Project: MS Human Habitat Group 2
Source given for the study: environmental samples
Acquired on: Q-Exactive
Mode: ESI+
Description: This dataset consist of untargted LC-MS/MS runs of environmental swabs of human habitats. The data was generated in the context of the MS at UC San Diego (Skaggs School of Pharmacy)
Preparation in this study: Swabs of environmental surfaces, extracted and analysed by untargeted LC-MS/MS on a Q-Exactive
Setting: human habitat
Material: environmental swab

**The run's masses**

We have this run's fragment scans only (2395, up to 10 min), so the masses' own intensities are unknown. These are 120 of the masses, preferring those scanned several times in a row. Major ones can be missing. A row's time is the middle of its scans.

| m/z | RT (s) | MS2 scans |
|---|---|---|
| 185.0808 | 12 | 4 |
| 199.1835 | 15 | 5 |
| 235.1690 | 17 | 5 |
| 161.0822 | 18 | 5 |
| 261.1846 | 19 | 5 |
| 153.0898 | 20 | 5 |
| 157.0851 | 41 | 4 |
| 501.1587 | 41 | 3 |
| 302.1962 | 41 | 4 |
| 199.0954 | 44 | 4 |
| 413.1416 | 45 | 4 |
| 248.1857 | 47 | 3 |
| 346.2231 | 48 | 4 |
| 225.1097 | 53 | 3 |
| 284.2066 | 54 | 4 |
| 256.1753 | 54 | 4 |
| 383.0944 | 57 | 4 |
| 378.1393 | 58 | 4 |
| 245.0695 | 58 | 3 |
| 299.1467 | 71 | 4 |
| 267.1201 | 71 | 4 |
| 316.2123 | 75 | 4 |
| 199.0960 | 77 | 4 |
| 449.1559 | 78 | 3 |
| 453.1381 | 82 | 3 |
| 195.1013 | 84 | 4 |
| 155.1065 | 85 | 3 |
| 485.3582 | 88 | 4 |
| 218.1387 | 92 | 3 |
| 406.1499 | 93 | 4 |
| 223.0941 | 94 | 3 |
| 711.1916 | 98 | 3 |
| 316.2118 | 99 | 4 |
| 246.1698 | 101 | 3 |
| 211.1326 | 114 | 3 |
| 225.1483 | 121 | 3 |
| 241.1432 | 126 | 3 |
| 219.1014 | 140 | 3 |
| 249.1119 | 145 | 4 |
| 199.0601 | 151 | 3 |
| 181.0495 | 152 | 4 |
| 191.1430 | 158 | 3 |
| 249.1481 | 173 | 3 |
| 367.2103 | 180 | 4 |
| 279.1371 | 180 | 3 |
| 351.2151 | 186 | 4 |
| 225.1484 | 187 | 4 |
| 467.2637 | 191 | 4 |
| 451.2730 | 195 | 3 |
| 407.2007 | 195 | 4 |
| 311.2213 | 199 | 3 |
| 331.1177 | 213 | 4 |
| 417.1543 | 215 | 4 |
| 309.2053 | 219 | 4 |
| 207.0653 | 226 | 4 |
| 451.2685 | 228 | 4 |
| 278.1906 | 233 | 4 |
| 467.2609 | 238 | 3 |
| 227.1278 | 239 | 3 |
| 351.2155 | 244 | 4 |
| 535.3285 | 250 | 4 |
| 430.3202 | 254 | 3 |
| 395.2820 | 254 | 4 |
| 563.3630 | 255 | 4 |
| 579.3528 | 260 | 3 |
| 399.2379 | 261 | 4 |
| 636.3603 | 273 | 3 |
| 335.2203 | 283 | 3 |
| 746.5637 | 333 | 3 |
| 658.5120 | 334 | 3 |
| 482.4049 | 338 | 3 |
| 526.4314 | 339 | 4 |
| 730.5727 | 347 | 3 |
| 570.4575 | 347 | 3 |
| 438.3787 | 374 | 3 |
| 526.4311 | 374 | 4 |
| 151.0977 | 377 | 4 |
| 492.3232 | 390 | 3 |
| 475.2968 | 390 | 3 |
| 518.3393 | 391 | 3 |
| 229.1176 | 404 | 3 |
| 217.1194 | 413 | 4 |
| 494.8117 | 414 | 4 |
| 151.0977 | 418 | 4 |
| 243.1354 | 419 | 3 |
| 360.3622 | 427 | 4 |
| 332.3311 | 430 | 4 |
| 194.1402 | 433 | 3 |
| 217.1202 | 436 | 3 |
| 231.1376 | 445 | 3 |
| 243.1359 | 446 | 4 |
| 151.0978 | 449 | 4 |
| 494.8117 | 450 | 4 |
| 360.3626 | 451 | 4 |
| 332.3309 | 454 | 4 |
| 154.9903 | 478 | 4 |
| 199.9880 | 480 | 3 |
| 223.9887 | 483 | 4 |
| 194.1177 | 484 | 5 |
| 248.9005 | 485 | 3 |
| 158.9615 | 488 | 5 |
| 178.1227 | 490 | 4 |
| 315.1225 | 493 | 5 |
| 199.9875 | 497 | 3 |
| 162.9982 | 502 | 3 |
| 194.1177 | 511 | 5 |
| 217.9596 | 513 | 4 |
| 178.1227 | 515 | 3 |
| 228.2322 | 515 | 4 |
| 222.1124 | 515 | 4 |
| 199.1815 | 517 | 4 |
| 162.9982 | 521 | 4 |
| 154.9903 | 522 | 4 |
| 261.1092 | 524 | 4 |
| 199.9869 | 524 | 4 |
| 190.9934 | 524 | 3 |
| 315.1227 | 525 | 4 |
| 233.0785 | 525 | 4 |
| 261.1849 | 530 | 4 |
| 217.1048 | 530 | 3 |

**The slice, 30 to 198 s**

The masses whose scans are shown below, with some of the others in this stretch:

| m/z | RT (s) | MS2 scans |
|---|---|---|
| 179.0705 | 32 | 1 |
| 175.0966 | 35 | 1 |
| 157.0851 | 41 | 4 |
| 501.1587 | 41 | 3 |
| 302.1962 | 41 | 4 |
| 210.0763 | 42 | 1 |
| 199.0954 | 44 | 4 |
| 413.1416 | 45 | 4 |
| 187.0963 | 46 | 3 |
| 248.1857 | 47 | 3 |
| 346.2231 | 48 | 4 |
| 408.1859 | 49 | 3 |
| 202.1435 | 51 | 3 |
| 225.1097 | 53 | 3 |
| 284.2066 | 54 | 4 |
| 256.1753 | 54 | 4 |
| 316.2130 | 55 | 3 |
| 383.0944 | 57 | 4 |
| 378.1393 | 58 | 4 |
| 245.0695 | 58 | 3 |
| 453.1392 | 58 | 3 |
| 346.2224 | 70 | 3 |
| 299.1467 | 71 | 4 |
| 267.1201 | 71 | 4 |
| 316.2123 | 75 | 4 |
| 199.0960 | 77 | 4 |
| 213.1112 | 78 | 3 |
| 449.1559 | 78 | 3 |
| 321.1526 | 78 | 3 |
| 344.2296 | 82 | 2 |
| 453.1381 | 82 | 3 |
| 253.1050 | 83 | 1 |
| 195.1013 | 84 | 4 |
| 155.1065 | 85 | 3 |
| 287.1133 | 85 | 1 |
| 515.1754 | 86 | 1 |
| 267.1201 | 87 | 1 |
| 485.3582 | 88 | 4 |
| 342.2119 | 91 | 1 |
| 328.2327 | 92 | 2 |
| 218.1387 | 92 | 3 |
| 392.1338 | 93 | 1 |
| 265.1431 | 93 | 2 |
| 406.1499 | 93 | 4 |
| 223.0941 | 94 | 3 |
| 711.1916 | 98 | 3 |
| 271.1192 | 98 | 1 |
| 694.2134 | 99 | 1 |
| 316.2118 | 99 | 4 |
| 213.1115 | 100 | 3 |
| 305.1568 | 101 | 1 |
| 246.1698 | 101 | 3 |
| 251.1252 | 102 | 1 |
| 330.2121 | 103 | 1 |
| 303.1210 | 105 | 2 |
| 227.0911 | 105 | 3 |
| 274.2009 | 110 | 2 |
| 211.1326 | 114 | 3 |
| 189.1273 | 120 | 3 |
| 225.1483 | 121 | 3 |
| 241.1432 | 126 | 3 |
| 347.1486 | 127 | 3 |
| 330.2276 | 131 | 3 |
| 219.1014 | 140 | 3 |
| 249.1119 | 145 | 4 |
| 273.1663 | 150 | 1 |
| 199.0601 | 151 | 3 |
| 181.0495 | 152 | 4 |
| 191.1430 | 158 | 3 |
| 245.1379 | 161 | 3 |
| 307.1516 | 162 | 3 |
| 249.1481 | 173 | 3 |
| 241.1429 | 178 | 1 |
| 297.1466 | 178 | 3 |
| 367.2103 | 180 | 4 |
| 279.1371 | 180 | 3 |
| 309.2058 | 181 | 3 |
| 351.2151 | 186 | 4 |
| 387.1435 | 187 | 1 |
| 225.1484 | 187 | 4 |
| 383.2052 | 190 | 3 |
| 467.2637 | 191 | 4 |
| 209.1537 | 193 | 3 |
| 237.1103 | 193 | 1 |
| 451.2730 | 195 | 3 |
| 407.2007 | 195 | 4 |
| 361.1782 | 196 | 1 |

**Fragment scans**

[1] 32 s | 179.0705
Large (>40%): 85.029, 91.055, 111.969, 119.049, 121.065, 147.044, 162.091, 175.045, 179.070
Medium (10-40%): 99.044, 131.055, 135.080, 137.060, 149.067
The ion is C10H11O3+.
Assigned peaks: 85.029 C4H5O2+; 91.055 C7H7+; 99.044 C5H7O2+; 119.049 C8H7O+; 121.065 C8H9O+; 137.060 C8H9O2+; 147.044 C9H7O2+; 179.070 C10H11O3+ precursor

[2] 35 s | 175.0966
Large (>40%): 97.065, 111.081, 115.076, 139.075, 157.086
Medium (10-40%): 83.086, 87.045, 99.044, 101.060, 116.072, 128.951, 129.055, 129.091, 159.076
C8H15O4+; most likely C8H14O4 as [M+H]+. No structure assigned.
Assigned peaks: 83.086 C6H11+; 87.045 C4H7O2+; 97.065 C6H9O+; 99.044 C5H7O2+; 101.060 C5H9O2+; 111.081 C7H11O+; 115.076 C6H11O2+; 129.055 C6H9O3+; 129.091 C7H13O2+; 139.075 C8H11O2+; 157.086 C8H13O3+

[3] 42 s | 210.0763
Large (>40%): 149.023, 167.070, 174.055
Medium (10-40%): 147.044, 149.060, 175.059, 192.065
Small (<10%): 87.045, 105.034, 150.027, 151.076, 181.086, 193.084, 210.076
The ion is C10H12NO4+.
Assigned peaks: 105.034 C7H5O+; 147.044 C9H7O2+; 149.023 C8H5O3+; 149.060 C9H9O2+; 167.070 C9H11O3+; 174.055 C10H8NO2+; 192.065 C10H10NO3+; 210.076 C10H12NO4+ precursor

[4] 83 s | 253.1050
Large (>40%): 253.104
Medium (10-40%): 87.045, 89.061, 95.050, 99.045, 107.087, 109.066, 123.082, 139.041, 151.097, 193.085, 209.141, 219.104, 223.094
Ion formula probably C11H18NaO5+. This scan alone may not settle the call.

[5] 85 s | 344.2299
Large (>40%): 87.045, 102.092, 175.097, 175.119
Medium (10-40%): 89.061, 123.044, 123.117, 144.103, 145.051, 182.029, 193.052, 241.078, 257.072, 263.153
By mass alone: 123.117 C9H15+, 123.044 C7H7O2+, 102.092 C5H12NO+, 87.045 C4H7O2+.

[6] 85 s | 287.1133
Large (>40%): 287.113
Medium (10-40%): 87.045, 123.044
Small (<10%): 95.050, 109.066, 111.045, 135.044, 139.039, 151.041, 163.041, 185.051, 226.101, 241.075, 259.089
Ion formula probably C13H19O7+.

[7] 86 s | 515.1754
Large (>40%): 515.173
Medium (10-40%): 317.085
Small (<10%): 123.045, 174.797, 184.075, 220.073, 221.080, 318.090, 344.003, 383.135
Ion formula probably C21H32NaO13+. This scan alone may not settle the call.
Assigned peaks: 220.073 C12H12O4+•; 221.080 C10H14NaO4+; 317.085 C11H18NaO9+; 383.135 C18H23O9+; 515.173 C21H32NaO13+ precursor

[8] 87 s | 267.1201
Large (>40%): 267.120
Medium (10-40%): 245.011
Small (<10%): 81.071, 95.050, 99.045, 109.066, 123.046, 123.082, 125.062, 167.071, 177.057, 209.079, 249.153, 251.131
Ion formula probably C12H20NaO5+.

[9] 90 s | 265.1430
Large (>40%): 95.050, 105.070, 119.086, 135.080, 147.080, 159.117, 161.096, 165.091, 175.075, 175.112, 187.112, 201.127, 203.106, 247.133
Precursor loses H2O to 247.133, CH2O2 + H2O to 201.127, C6H10O4 to 119.086. By mass alone: 159.117 C12H15+, 119.086 C9H11+, 105.070 C8H9+, 95.050 C6H7O+.

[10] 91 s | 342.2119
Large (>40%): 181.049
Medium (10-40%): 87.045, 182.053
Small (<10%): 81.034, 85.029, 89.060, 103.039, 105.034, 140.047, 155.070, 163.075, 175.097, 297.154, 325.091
Ion formula probably C14H32NO8+.
Assigned peaks: 81.034 C5H5O+; 85.029 C4H5O2+; 87.045 C4H7O2+; 89.060 C4H9O2+; 103.039 C4H7O3+; 105.034 C7H5O+; 155.070 C8H11O3+; 163.075 C10H11O2+; 175.097 C8H15O4+; 181.049 C9H9O4+; 297.154 C12H25O8+

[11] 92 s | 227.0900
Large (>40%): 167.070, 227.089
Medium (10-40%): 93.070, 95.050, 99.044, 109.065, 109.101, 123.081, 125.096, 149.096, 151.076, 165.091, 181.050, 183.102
By mass alone: 151.076 C9H11O2+, 109.101 C8H13+, 109.065 C7H9O+, 99.044 C5H7O2+, 95.050 C6H7O+.

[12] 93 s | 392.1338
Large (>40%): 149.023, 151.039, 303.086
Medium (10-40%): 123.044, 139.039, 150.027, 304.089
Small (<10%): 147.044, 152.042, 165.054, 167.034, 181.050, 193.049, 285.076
C19H22NO8+; most likely C19H18O8 as [M+NH4]+. No structure assigned.
Assigned peaks: 123.044 C7H7O2+; 139.039 C7H7O3+; 147.044 C9H7O2+; 149.023 C8H5O3+; 151.039 C8H7O3+; 165.054 C9H9O3+; 167.034 C8H7O4+; 181.050 C9H9O4+; 193.049 C10H9O4+; 285.076 C16H13O5+; 303.086 C16H15O6+

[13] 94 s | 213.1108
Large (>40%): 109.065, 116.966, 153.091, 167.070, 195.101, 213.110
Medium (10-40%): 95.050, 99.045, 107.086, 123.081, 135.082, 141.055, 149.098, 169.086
Precursor loses H2O to 195.101, C2H6O to 167.070, C2H4O2 to 153.091. By mass alone: 141.055 C7H9O3+, 109.065 C7H9O+, 107.086 C8H11+, 99.045 C5H7O2+, 95.050 C6H7O+.

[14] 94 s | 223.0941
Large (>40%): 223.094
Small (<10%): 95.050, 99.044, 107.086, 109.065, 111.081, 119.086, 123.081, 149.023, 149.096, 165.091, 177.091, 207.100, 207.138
Ion formula probably C10H16NaO4+.
Assigned peaks: 95.050 C6H7O+; 99.044 C5H7O2+; 107.086 C8H11+; 109.065 C7H9O+; 111.081 C7H11O+; 119.086 C9H11+; 165.091 C10H13O2+; 223.094 C10H16NaO4+ precursor

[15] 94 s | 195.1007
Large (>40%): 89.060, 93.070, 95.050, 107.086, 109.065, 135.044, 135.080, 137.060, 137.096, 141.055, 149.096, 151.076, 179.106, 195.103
Ion formula probably C11H15O3+. This scan alone may not settle the call.
Assigned peaks: 93.070 C7H9+; 95.050 C6H7O+; 107.086 C8H11+; 109.065 C7H9O+; 135.044 C8H7O2+; 137.060 C8H9O2+; 137.096 C9H13O+; 141.055 C7H9O3+; 151.076 C9H11O2+; 195.103 C11H15O3+ precursor

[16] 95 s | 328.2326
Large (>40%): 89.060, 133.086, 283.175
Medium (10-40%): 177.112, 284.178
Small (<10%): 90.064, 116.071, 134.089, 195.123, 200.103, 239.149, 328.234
Tentatively CCOCCOCCOCCOCCOCCOCCO (C14H30O7, [M+NH4]+). Class: Organooxygen compounds.
Assigned peaks: 89.060 C4H9O2+; 133.086 C6H13O3+; 177.112 C8H17O4+; 195.123 C8H19O5+; 239.149 C10H23O6+; 283.175 C12H27O7+; 328.234 C14H34NO7+ precursor
Chance of each structure for C14H30O7 [M+NH4]+: 0.62 CCOCCOCCOCCOCCOCCOCCO; 0.38 not listed

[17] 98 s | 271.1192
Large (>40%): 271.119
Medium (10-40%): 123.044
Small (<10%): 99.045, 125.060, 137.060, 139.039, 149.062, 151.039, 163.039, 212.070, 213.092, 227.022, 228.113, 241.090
Precursor loses HNCO to 228.113. By mass alone: 139.039 C7H7O3+, 137.060 C8H9O2+, 125.060 C7H9O2+, 123.044 C7H7O2+, 99.045 C5H7O2+.

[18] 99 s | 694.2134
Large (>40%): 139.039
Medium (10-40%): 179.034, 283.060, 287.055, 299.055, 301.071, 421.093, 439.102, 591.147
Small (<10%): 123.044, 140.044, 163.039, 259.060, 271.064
By mass alone: 139.039 C7H7O3+, 123.044 C7H7O2+.

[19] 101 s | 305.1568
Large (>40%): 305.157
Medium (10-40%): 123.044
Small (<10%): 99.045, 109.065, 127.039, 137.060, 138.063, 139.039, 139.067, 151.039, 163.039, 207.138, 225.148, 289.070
Likely Hexaethylene glycol, OCCOCCOCCOCCOCCOCCO (C12H26O7, [M+Na]+). Class: Organooxygen compounds. Another ion of the same compound would help confirm this.
Assigned peaks: 99.045 C5H7O2+; 109.065 C7H9O+; 123.044 C7H7O2+; 127.039 C6H7O3+; 137.060 C8H9O2+; 139.039 C7H7O3+; 305.157 C12H26NaO7+ precursor

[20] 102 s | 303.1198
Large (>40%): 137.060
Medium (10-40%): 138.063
Candidate ion formulas, none certain: C10H24O8P+, score 0.11; C15H20NaO5+, score 0.08.

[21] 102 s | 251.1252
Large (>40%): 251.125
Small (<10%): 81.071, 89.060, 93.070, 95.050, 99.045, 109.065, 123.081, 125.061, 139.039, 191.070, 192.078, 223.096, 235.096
C12H20NaO4+; most likely C12H20O4 as [M+Na]+. No structure assigned.

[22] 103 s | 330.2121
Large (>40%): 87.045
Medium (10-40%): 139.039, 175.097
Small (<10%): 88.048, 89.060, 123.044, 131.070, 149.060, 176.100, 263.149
Ion formula probably C13H32NO8+. Another ion of the same compound would help confirm this.
Assigned peaks: 87.045 C4H7O2+; 89.060 C4H9O2+; 131.070 C6H11O3+; 139.039 C7H7O3+; 175.097 C8H15O4+; 263.149 C12H23O6+

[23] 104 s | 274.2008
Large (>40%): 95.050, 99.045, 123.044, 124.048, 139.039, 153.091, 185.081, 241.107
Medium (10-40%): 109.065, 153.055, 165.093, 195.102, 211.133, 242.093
By mass alone: 99.045 C5H7O2+.

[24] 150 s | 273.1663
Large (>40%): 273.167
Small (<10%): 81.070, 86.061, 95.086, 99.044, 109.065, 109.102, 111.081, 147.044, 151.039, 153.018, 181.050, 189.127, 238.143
By mass alone: 109.102 C8H13+, 95.086 C7H11+, 81.070 C6H9+.

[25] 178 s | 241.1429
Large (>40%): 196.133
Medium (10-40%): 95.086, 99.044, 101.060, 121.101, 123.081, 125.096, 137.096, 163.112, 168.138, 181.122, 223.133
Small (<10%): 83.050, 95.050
Ion formula probably C13H21O4+.
Assigned peaks: 83.050 C5H7O+; 95.050 C6H7O+; 95.086 C7H11+; 99.044 C5H7O2+; 101.060 C5H9O2+; 137.096 C9H13O+; 163.112 C11H15O+; 181.122 C11H17O2+; 223.133 C13H19O3+
Chance of each structure for C13H20O4 [M+H]+: 0.04 bis(prop-2-enyl) heptanedioate, C=CCOC(=O)CCCCCC(=O)OCC=C; 0.03 C#CCOC(=O)CCCCCCCCC(=O)O (in silico); 0.03 9-acetyloxynona-2,7-dienyl acetate, CC(=O)OCC=CCCCC=CCOC(C)=O; 0.90 not listed

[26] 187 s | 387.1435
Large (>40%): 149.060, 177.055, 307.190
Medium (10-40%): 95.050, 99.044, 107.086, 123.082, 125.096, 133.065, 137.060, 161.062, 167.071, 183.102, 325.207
Ion formula probably C21H23O7+.
Assigned peaks: 95.050 C6H7O+; 99.044 C5H7O2+; 107.086 C8H11+; 133.065 C9H9O+; 137.060 C8H9O2+; 149.060 C9H9O2+; 167.071 C9H11O3+; 177.055 C10H9O3+; 183.102 C10H15O3+
Chance of each structure for C21H24O8 [M+H-H2O]+: 0.13 COc1cc(C=CC=O)ccc1OC(CO)C(O)c1cc(OC)c(O)c(OC)c1; 0.05 Nitidanin, COc1cc(C2Oc3cc(C=CCO)cc(OC)c3OC2CO)cc(OC)c1O; 0.82 not listed

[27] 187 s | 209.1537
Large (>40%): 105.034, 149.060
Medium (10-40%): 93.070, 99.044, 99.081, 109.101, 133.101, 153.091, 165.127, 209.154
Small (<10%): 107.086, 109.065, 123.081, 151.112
C13H21O2+; most likely C13H20O2 as [M+H]+. No structure assigned.
Assigned peaks: 93.070 C7H9+; 99.044 C5H7O2+; 99.081 C6H11O+; 105.034 C7H5O+; 107.086 C8H11+; 109.065 C7H9O+; 109.101 C8H13+; 133.101 C10H13+; 151.112 C10H15O+; 153.091 C9H13O2+; 165.127 C11H17O+; 209.154 C13H21O2+ precursor

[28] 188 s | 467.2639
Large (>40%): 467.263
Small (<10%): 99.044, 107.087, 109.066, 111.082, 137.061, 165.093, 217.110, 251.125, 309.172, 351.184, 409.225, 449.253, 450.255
Precursor loses H2O to 449.253. By mass alone: 99.044 C5H7O2+.

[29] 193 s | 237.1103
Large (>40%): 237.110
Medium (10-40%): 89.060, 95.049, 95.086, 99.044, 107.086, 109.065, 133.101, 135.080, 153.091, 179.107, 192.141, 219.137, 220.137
C11H18NaO4+; most likely C11H18O4 as [M+Na]+. No structure assigned. Another ion of the same compound would help confirm this.
Assigned peaks: 89.060 C4H9O2+; 95.049 C6H7O+; 95.086 C7H11+; 99.044 C5H7O2+; 107.086 C8H11+; 109.065 C7H9O+; 133.101 C10H13+; 153.091 C9H13O2+; 179.107 C11H15O2+; 237.110 C11H18NaO4+ precursor

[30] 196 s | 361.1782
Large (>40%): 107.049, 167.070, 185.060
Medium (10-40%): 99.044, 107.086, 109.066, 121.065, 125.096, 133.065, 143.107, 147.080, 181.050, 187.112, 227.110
By mass alone: 143.107 C8H15O2+, 121.065 C8H9O+, 107.086 C8H11+, 107.049 C7H7O+, 99.044 C5H7O2+.

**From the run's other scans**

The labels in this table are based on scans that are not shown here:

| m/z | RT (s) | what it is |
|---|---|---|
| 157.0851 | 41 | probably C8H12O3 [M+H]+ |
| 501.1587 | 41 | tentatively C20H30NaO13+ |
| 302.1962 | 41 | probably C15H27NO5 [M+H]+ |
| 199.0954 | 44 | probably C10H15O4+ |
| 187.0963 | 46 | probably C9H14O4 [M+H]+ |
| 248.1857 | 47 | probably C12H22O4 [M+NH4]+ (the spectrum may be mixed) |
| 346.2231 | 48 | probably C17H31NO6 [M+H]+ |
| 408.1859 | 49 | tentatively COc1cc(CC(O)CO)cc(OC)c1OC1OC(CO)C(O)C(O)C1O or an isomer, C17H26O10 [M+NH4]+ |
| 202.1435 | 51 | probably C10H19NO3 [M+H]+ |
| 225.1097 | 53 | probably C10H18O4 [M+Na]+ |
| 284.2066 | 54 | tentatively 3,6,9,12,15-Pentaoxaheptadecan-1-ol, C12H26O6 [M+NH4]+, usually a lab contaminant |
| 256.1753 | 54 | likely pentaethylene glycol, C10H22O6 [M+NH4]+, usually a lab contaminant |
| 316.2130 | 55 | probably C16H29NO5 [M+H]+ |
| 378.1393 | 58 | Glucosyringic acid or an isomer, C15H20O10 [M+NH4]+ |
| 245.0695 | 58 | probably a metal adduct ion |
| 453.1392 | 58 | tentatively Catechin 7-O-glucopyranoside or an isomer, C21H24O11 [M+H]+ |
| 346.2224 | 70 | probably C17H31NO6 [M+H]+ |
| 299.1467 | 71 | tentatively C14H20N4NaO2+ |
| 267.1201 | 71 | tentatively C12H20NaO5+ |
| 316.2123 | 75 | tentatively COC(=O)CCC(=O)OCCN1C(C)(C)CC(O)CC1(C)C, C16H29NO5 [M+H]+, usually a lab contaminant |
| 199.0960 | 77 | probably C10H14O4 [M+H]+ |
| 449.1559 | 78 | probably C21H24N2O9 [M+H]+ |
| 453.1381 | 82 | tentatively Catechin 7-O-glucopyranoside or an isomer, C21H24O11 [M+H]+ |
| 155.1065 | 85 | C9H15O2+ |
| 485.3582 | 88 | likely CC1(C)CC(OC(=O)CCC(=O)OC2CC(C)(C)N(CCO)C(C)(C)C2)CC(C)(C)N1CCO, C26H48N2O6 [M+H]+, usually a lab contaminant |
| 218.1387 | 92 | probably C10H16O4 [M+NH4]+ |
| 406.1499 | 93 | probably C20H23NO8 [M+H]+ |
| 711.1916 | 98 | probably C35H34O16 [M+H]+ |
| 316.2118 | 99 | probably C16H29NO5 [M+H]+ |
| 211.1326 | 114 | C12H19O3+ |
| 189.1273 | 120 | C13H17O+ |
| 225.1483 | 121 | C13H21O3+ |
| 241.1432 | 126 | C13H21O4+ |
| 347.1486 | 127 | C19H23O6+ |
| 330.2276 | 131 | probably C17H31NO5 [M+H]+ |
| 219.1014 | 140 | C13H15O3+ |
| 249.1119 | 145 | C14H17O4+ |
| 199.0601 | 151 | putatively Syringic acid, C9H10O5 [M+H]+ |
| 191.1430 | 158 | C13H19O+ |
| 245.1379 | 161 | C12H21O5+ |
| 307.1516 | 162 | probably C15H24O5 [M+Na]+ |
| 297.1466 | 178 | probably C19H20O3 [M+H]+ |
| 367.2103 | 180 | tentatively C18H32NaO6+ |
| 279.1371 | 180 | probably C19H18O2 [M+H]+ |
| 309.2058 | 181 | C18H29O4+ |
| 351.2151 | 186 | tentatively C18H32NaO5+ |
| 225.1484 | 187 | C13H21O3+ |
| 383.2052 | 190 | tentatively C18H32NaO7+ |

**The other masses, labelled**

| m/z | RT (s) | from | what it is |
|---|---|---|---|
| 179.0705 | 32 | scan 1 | C10H11O3+ |
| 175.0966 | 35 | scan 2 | probably C8H14O4 [M+H]+ |
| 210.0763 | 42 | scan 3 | C10H12NO4+ |
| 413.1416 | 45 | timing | probably [M+Na]+ of the molecule that gives 408.1859 (tentatively COc1cc(CC(O)CO)cc(OC)c1OC1OC(CO)C(O)C(O)C1O or an isomer) |
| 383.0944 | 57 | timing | probably [M+Na]+ of the molecule that gives 378.1393 (Glucosyringic acid or an isomer) |
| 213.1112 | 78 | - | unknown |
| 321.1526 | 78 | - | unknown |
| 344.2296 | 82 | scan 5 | unknown |
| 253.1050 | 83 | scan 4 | tentatively C11H18NaO5+ |
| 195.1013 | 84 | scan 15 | tentatively C11H15O3+ |
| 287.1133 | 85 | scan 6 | tentatively C13H19O7+ |
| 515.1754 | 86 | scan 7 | tentatively C21H32NaO13+ |
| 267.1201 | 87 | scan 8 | tentatively C12H20NaO5+ |
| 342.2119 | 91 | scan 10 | tentatively C14H32NO8+ |
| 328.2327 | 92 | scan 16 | tentatively CCOCCOCCOCCOCCOCCOCCO, C14H30O7 [M+NH4]+, usually a lab contaminant |
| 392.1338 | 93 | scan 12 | probably C19H18O8 [M+NH4]+ |
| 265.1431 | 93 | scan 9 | unknown |
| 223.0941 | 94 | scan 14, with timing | probably [M+Na]+ of the molecule that gives 218.1387 (C10H16O4) |
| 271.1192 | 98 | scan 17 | unknown |
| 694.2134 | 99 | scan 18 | unknown |
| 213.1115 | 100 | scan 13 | unknown |
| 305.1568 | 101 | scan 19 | likely Hexaethylene glycol, C12H26O7 [M+Na]+, usually a lab contaminant |
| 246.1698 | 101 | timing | probably [M+NH4]+ of the molecule that gives 251.1252 (C12H20O4) |
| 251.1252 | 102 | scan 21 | probably C12H20O4 [M+Na]+ |
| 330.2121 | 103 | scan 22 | tentatively C13H32NO8+ |
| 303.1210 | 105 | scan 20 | unknown |
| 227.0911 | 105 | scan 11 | unknown |
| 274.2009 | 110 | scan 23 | unknown |
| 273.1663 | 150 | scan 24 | unknown |
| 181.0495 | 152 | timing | probably [M+H-H2O]+ of the molecule that gives 199.0601 (putatively Syringic acid) |
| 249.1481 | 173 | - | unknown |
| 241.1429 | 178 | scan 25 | tentatively C13H21O4+ |
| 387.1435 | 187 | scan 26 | tentatively C21H23O7+ |
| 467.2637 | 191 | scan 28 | unknown |
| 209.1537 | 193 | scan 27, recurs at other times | probably C13H20O2 [M+H]+ (perhaps background, or a peak's tail) |
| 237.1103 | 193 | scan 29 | probably C11H18O4 [M+Na]+ |
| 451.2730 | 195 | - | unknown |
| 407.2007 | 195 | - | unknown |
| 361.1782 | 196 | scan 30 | unknown |

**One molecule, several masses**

- At 49 s, 2 masses probably come from one molecule, tentatively COc1cc(CC(O)CO)cc(OC)c1OC1OC(CO)C(O)C(O)C1O or an isomer (C17H26O10): 408.1859 [M+NH4]+ and 413.1416 [M+Na]+.
- At 58 s, 2 masses probably come from one molecule, Glucosyringic acid or an isomer (C15H20O10): 378.1393 [M+NH4]+ and 383.0944 [M+Na]+.
- At 92 s, 2 masses probably come from one molecule, C10H16O4: 218.1387 [M+NH4]+ and 223.0941 [M+Na]+.
- At 102 s, 2 masses probably come from one molecule, C12H20O4: 251.1252 [M+Na]+ and 246.1698 [M+NH4]+.
- At 151 s, 2 masses probably come from one molecule, putatively Syringic acid (C9H10O5): 199.0601 [M+H]+ and 181.0495 [M+H-H2O]+.